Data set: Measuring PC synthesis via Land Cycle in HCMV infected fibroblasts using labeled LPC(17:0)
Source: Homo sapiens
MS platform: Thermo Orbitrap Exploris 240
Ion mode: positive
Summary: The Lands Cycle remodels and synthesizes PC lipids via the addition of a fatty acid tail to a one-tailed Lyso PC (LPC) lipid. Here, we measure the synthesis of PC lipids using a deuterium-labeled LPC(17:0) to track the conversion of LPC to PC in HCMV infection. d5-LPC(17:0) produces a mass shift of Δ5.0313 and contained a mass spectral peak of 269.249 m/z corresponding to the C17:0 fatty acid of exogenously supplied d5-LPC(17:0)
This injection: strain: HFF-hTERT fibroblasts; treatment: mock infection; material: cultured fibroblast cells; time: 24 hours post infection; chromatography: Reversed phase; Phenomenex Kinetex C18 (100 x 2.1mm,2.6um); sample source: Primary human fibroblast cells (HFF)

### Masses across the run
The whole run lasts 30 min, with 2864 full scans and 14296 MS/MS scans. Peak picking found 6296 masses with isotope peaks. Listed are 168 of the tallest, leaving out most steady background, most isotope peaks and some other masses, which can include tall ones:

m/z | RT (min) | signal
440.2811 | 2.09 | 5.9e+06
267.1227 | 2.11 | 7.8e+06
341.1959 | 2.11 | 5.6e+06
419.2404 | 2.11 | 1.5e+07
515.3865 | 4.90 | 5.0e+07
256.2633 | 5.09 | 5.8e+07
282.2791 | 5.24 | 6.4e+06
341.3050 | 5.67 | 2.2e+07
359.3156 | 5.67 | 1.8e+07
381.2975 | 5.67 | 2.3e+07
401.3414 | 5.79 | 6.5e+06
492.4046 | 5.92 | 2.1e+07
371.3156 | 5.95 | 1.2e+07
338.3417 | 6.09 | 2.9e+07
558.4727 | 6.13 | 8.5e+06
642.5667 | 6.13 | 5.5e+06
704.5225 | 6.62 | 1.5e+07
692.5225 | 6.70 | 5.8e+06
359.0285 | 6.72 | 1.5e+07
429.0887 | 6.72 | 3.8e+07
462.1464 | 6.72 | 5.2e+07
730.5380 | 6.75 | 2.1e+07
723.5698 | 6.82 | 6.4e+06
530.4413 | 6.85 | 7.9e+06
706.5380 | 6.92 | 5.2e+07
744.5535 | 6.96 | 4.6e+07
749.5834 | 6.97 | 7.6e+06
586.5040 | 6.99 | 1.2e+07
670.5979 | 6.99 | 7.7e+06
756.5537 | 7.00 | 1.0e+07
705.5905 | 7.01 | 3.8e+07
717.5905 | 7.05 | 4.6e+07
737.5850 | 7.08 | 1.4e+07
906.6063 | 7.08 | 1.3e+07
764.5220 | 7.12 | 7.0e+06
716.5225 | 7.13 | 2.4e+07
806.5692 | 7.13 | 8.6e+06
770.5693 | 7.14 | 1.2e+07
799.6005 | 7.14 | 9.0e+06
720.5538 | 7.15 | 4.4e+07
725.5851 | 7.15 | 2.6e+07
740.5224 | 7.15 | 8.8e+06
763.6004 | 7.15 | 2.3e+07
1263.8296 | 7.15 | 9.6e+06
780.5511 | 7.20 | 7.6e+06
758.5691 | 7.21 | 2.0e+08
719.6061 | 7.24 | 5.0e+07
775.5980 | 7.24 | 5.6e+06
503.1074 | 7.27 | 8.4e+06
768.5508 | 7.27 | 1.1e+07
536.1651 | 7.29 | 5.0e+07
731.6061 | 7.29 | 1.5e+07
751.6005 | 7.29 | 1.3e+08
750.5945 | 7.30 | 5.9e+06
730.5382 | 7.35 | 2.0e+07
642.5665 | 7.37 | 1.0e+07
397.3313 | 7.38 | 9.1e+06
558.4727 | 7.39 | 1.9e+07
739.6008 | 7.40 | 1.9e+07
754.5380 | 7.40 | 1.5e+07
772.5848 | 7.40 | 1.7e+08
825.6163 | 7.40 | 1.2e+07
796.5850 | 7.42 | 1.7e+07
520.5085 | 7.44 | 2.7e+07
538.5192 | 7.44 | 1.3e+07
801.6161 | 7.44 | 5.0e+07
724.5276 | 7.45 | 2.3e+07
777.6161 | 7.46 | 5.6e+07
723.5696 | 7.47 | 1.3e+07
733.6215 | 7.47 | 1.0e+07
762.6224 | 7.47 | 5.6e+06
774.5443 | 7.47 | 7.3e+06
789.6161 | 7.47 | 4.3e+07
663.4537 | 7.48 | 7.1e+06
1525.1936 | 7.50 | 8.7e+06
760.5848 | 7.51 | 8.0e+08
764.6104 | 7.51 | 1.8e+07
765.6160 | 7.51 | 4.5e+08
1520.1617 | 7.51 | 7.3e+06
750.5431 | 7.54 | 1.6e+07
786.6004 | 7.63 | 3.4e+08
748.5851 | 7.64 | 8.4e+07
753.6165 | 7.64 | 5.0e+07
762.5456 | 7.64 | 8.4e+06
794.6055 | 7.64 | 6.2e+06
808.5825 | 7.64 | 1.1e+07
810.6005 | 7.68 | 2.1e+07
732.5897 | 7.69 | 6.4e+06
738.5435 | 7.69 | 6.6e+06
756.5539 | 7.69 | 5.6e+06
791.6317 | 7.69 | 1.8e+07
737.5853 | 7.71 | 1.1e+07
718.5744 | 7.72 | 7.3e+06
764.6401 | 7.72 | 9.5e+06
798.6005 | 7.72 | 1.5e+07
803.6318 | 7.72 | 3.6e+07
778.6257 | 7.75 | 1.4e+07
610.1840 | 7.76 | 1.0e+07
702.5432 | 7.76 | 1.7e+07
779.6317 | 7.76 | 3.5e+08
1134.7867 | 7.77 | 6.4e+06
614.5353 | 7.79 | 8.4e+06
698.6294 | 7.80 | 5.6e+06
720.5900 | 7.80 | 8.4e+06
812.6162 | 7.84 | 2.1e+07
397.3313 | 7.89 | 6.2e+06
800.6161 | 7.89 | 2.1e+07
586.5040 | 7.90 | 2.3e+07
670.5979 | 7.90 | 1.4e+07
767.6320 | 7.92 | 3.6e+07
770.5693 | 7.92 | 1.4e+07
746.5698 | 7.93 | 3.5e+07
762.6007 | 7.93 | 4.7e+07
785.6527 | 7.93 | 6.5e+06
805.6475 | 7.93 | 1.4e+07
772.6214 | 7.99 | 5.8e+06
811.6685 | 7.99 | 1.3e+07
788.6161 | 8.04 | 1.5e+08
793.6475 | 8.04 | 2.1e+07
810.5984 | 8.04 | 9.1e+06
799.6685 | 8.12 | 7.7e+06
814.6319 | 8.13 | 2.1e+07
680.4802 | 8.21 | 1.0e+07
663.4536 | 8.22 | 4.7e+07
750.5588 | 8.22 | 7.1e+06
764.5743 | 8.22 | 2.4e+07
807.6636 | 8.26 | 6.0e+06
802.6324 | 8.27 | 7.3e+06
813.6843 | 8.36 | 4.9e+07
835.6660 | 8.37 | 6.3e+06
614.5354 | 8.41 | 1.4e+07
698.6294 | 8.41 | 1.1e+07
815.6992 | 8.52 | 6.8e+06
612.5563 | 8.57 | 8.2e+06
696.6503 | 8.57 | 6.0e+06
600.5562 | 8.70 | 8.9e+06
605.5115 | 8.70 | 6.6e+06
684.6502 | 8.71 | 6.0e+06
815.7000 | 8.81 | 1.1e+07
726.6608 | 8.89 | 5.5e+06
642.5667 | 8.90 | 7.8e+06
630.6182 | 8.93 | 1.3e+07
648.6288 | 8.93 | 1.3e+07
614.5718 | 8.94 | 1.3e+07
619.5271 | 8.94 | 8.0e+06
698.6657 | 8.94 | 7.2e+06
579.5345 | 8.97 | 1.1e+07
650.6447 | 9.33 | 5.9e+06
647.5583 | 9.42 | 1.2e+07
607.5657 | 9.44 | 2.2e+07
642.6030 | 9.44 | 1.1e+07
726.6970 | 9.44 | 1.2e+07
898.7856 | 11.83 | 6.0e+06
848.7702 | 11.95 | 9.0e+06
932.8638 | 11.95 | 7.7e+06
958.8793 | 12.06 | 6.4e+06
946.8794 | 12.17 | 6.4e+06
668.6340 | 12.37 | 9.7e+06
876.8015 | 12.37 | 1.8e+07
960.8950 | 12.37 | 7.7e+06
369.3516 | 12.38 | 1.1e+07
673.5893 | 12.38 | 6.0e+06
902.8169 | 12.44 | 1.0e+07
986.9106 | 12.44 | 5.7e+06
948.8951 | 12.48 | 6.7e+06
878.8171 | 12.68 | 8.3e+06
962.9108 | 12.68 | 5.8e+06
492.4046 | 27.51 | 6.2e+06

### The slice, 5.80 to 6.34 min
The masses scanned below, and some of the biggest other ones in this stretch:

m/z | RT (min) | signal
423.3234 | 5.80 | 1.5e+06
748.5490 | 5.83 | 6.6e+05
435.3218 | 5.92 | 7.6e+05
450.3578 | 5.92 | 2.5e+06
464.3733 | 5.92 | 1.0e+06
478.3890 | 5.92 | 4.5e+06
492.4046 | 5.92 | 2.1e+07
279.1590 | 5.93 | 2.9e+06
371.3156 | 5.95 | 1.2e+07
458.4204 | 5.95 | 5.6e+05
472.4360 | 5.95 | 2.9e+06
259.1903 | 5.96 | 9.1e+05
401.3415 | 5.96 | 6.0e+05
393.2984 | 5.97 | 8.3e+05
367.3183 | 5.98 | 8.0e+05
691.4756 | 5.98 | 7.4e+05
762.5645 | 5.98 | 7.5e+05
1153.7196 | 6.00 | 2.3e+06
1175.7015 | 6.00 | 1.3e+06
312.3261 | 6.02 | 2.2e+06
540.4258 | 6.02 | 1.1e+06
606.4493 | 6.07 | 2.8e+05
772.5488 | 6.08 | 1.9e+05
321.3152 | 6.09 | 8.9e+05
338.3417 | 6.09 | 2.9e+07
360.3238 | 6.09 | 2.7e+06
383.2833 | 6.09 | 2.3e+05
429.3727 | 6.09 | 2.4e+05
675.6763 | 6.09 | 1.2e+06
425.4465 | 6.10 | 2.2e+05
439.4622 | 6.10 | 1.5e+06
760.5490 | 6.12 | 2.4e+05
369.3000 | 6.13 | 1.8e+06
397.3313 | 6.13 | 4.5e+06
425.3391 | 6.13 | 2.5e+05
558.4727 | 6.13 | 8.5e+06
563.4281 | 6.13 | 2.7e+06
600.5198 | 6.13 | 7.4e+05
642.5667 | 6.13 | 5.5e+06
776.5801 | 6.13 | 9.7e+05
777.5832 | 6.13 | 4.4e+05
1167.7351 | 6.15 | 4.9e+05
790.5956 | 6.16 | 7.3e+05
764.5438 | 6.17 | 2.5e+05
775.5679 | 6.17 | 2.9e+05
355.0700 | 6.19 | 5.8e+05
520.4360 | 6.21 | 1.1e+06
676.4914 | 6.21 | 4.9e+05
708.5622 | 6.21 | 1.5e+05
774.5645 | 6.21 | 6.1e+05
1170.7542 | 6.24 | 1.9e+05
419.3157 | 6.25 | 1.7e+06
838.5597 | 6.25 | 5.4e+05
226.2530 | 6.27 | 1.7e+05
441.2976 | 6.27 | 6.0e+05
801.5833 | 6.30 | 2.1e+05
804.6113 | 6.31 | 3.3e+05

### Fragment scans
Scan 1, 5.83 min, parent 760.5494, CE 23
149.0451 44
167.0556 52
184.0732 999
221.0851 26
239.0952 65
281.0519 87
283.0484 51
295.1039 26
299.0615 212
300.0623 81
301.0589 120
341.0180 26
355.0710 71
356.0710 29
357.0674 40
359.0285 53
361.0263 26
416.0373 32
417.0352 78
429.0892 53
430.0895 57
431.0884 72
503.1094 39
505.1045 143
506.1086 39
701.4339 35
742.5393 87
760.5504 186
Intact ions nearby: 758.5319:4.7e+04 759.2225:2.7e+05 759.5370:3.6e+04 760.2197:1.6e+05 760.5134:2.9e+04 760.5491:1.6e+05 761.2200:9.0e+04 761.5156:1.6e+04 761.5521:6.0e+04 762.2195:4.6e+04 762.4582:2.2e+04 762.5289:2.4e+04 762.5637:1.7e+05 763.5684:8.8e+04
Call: Tentative composition C41H79NO9P+. The spectrum may be mixed.
Annotated peaks: 760.5504 C41H79NO9P+ (precursor); 742.5393 C41H77NO8P+; 184.0732 C5H15NO4P+; 167.0556 C5H11O6+; 149.0451 C5H9O5+

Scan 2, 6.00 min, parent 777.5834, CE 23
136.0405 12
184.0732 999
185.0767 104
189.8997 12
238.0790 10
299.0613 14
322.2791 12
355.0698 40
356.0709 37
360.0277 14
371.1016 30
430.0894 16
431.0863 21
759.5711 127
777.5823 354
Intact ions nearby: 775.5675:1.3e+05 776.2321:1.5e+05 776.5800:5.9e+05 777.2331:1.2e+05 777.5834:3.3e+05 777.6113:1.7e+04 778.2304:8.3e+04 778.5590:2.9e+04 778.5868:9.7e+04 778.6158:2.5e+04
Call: Tentatively the lipid PC 34:1;O (C42H82NO9P, [M+H]+). The selected precursor is its M+1 isotope peak. (p = 0.69)

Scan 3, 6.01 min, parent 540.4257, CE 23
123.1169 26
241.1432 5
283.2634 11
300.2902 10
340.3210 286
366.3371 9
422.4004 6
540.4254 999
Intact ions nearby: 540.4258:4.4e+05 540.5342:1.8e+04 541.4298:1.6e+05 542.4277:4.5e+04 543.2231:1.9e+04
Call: The ion is C31H58NO6+. (p = 0.99). Class: Fatty Acyls.
Annotated peaks: 540.4254 C31H58NO6+ (precursor); 340.3210 C21H42NO2+; 123.1169 C9H15+

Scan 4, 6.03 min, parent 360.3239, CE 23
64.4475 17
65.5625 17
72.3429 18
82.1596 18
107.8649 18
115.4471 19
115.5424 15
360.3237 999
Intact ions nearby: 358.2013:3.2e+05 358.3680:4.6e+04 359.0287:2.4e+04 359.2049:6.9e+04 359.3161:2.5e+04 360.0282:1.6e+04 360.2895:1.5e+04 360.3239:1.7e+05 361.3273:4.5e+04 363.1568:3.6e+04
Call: The ion is C22H43NNaO+. Another ion of the same compound would help confirm this.

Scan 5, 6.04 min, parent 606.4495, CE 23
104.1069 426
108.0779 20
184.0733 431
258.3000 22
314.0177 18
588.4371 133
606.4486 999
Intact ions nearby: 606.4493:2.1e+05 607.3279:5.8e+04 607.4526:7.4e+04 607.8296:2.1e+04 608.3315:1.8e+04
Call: Lipid: LPC 24:1 (C32H64NO7P, [M+H]+).
Annotated peaks: 606.4486 C32H65NO7P+ (precursor); 588.4371 C32H63NO6P+; 184.0733 C5H15NO4P+; 104.1069 C5H14NO+

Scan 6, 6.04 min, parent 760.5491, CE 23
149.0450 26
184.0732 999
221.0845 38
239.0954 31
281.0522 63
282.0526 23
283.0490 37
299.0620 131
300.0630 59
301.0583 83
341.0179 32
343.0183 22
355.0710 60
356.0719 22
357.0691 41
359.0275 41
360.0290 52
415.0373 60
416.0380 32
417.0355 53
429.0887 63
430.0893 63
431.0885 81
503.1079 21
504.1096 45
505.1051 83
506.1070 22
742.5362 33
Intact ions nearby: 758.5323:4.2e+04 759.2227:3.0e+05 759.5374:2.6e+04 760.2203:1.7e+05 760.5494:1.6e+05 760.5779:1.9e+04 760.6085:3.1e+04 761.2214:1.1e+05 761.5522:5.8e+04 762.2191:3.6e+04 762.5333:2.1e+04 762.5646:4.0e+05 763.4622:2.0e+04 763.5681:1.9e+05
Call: Tentative composition C41H79NO9P+. The spectrum may be mixed.
Annotated peaks: 184.0732 C5H15NO4P+

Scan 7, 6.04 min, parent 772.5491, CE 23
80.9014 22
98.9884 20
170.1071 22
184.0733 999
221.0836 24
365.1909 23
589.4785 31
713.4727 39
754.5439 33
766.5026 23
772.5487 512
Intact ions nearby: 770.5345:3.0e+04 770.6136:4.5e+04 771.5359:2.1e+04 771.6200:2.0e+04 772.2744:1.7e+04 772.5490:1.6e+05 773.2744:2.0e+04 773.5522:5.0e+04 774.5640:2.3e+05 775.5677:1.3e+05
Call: Probably PC 34:3;O, C42H78NO9P, as [M+H]+. (p = 0.84).
Annotated peaks: 772.5487 C42H79NO9P+ (precursor); 184.0733 C5H15NO4P+

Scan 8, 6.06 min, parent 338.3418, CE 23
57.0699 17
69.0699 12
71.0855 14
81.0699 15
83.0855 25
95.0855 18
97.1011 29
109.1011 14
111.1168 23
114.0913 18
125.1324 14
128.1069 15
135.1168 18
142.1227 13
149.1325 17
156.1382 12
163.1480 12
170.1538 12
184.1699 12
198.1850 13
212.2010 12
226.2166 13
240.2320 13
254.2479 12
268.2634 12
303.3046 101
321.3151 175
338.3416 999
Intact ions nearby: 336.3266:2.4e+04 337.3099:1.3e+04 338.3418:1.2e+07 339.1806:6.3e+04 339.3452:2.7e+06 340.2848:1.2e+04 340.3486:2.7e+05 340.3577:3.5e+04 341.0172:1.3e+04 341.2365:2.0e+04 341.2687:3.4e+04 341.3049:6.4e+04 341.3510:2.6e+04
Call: Elutes with scan 4, and the two masses fit one molecule, C22H43NO, as [M+Na]+ there and [M+H]+ here. So this ion is probably C22H44NO+.
Annotated peaks: 338.3416 C22H44NO+ (precursor); 321.3151 C22H41O+; 303.3046 C22H39+; 268.2634 C17H34NO+; 254.2479 C16H32NO+; 240.2320 C15H30NO+; 226.2166 C14H28NO+; 212.2010 C13H26NO+; 198.1850 C12H24NO+; 184.1699 C11H22NO+; 170.1538 C10H20NO+; 163.1480 C12H19+; 156.1382 C9H18NO+; 149.1325 C11H17+; 142.1227 C8H16NO+; 135.1168 C10H15+; 128.1069 C7H14NO+; 125.1324 C9H17+; 114.0913 C6H12NO+; 111.1168 C8H15+; 109.1011 C8H13+; 97.1011 C7H13+; 95.0855 C7H11+; 83.0855 C6H11+; 81.0699 C6H9+; 71.0855 C5H11+; 69.0699 C5H9+; 57.0699 C4H9+

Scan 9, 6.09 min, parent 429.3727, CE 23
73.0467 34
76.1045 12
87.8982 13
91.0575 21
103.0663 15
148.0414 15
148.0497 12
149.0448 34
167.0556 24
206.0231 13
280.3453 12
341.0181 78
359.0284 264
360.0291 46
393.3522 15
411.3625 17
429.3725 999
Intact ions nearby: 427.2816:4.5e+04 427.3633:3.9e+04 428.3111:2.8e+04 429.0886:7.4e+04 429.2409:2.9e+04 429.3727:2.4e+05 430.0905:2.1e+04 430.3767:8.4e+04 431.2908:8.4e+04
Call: Likely siloxane background ion. (p = 0.95)

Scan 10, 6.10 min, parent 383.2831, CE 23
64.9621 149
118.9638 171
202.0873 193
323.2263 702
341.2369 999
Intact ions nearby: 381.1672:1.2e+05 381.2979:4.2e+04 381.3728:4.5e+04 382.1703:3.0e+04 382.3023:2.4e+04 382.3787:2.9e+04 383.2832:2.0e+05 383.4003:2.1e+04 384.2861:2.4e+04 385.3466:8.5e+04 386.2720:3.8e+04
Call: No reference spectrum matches. Candidate ion formulas, none certain: C19H41ClFN2O2+ 0.25. Losses from the precursor: C3H6 to 341.2369.

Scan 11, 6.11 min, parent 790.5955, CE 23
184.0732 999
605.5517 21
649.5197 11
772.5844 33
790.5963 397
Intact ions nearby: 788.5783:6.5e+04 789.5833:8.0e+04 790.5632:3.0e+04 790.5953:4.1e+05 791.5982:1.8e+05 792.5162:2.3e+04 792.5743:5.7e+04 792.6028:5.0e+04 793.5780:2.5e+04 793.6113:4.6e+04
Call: C43H85NO9P+; most likely C43H84NO9P as [M+H]+. No structure assigned. (p = 0.72).
Annotated peaks: 790.5963 C43H85NO9P+ (precursor); 184.0732 C5H15NO4P+

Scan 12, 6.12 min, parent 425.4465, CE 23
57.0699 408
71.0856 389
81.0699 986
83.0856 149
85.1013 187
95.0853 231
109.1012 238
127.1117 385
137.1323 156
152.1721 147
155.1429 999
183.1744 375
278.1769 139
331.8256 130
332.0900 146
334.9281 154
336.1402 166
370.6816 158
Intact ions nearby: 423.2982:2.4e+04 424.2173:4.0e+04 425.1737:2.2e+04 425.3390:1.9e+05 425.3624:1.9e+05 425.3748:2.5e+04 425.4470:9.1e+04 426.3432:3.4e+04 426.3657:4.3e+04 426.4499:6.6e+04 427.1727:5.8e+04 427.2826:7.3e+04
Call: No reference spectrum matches. Formula: undetermined. The spectrum may be mixed.

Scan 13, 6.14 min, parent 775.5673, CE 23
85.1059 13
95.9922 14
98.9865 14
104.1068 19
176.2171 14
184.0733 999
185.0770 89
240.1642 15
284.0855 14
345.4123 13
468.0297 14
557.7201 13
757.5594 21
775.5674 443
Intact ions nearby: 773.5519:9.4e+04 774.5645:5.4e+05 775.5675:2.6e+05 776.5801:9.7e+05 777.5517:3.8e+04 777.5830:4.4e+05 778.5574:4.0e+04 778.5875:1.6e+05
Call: Probably PC 34:2;O, C42H80NO9P, as [M+H]+. The selected precursor is its M+1 isotope peak. (p = 0.80)

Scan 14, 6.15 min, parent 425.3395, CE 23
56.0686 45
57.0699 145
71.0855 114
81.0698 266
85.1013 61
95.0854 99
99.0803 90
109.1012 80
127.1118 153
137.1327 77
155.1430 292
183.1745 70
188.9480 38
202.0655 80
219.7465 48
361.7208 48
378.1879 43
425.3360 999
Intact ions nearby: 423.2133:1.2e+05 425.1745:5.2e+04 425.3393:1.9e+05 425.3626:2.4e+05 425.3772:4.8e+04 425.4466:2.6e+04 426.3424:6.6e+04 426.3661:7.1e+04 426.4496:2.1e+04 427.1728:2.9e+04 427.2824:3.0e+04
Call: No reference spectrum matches. Candidate ion formulas, none certain: C27H46NaO2+ 0.15. The spectrum may be mixed.

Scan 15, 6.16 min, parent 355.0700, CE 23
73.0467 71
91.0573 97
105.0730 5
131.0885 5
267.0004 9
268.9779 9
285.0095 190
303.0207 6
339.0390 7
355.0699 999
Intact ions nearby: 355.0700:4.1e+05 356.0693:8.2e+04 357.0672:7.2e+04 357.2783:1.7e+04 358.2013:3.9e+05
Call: Likely siloxane background ion. (p = 0.95)

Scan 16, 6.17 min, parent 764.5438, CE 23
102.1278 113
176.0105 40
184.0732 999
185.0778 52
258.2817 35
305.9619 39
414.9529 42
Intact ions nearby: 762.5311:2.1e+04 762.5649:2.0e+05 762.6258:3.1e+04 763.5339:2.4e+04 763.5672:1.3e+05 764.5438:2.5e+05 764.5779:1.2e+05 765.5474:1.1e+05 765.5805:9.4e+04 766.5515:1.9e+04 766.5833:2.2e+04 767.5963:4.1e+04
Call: Probably PS 34:0, C40H78NO10P, as [M+H]+. (p = 0.83).
Annotated peaks: 184.0732 C5H15NO4P+; 176.0105 C5H7NO4P+; 102.1278 C6H16N+

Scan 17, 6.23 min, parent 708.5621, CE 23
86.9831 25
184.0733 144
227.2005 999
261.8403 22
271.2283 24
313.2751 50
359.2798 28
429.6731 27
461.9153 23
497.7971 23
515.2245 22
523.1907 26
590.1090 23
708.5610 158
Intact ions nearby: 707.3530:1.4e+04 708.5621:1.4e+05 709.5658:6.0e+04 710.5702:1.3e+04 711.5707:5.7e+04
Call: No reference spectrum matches. Candidate ion formulas, none certain: C38H78NO10+ 0.77.

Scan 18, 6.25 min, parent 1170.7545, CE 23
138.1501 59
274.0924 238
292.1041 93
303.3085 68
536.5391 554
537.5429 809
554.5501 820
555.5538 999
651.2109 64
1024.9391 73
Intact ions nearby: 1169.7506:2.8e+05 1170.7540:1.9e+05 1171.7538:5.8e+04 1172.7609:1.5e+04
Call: Tentative composition C58H109N2O21+. The selected precursor is its M+1 isotope peak.

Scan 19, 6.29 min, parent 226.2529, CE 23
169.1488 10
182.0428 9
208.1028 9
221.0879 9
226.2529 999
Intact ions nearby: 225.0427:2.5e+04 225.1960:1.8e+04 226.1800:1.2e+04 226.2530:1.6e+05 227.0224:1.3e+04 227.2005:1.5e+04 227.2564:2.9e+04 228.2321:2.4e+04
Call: Tentative composition C15H32N+. A better scan would help confirm this.

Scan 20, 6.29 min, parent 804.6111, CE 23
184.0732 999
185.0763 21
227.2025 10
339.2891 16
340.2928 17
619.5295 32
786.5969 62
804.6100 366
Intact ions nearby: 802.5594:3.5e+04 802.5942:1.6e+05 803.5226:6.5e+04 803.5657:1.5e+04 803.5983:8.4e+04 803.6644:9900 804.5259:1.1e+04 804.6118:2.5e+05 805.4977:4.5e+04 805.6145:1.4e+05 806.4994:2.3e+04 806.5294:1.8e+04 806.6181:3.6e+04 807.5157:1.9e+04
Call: C44H87NO9P+; most likely C44H86NO9P as [M+H]+. No structure assigned. (p = 0.84). Class: Glycerophospholipids.
Annotated peaks: 804.6100 C44H87NO9P+ (precursor); 184.0732 C5H15NO4P+

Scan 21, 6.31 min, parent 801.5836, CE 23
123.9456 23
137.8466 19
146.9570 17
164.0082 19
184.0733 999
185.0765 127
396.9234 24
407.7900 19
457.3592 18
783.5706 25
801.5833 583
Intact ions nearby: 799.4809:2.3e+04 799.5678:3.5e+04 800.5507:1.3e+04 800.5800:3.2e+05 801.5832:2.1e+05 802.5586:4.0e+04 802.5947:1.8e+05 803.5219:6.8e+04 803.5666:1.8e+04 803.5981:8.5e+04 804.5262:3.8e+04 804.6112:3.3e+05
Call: Probably PC 36:3;O, C44H82NO9P, as [M+H]+. The selected precursor is its M+1 isotope peak. (p = 0.81)

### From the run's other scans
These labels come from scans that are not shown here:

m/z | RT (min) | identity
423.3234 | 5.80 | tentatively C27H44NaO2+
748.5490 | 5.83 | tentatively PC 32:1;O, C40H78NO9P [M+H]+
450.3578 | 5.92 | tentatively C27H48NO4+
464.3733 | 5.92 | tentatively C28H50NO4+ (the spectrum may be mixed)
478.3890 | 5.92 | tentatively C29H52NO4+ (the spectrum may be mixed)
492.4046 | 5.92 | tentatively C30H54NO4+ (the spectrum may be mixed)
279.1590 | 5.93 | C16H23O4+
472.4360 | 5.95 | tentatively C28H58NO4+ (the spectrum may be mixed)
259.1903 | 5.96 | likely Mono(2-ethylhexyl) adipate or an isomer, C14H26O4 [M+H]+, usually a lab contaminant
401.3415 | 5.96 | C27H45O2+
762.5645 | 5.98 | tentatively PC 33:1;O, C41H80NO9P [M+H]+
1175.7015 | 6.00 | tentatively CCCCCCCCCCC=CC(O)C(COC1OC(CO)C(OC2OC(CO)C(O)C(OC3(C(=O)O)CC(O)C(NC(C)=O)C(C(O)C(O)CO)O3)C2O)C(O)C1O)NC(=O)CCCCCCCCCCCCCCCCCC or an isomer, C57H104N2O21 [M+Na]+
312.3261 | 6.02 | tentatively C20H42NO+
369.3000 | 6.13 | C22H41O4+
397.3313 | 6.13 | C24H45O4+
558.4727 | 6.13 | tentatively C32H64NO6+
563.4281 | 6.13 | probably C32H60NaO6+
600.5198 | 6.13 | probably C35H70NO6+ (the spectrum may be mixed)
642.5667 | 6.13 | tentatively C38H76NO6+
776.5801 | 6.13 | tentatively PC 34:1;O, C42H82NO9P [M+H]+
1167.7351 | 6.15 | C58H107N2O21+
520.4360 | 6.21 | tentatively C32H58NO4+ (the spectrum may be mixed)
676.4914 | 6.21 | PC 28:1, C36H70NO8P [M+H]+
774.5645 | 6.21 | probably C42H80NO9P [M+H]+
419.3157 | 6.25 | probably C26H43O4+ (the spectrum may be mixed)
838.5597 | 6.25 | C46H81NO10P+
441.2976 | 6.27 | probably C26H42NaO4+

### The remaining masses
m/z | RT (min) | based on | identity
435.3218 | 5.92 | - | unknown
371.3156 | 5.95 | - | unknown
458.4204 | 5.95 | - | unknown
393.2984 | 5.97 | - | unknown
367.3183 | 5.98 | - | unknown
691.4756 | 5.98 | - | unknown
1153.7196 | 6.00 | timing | probably [M+H]+ of the molecule that gives 1175.7015 (C57H104N2O21)
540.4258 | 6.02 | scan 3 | C31H58NO6+
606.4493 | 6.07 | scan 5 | LPC 24:1, C32H64NO7P [M+H]+
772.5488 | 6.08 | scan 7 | likely PC 34:3;O, C42H78NO9P [M+H]+
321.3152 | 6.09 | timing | probably [M+H-NH3]+ of the molecule that gives 338.3417 (C22H43NO)
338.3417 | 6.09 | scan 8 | C22H44NO+, which with 360.3238, 675.6763 and 321.3152 fits [M+H]+ of C22H43NO
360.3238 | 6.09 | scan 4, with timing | probably [M+Na]+ of the molecule that gives 338.3417 (C22H43NO)
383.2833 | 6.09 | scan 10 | unknown
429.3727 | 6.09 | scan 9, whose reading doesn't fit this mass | unknown
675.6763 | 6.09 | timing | probably [2M+H]+ of the molecule that gives 338.3417 (C22H43NO)
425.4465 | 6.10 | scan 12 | unknown
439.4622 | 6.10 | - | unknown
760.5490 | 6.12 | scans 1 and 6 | tentatively C41H79NO9P+ (the spectrum may be mixed)
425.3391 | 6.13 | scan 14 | unknown
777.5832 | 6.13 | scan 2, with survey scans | probably an isotope peak of 776.5801
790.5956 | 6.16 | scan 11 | probably C43H84NO9P [M+H]+
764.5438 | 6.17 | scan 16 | likely PS 34:0, C40H78NO10P [M+H]+
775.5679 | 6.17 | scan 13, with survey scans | probably an isotope peak of 774.5645
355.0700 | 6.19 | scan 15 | probably a siloxane background ion
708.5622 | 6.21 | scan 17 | unknown
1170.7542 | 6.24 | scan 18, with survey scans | probably an isotope peak of 1169.7511
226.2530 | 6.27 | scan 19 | tentatively C15H32N+
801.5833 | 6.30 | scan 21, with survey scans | probably an isotope peak of 800.5801
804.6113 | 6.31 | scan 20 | probably C44H86NO9P [M+H]+

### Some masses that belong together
- At 6.00 min, 2 masses probably come from one molecule, tentatively CCCCCCCCCCC=CC(O)C(COC1OC(CO)C(OC2OC(CO)C(O)C(OC3(C(=O)O)CC(O)C(NC(C)=O)C(C(O)C(O)CO)O3)C2O)C(O)C1O)NC(=O)CCCCCCCCCCCCCCCCCC or an isomer (C57H104N2O21): 1175.7015 [M+Na]+ and 1153.7196 [M+H]+.
- At 6.09 min, 4 masses probably come from one molecule, C22H43NO: 338.3417 [M+H]+, 360.3238 [M+Na]+, 675.6763 [2M+H]+ and 321.3152 [M+H-NH3]+.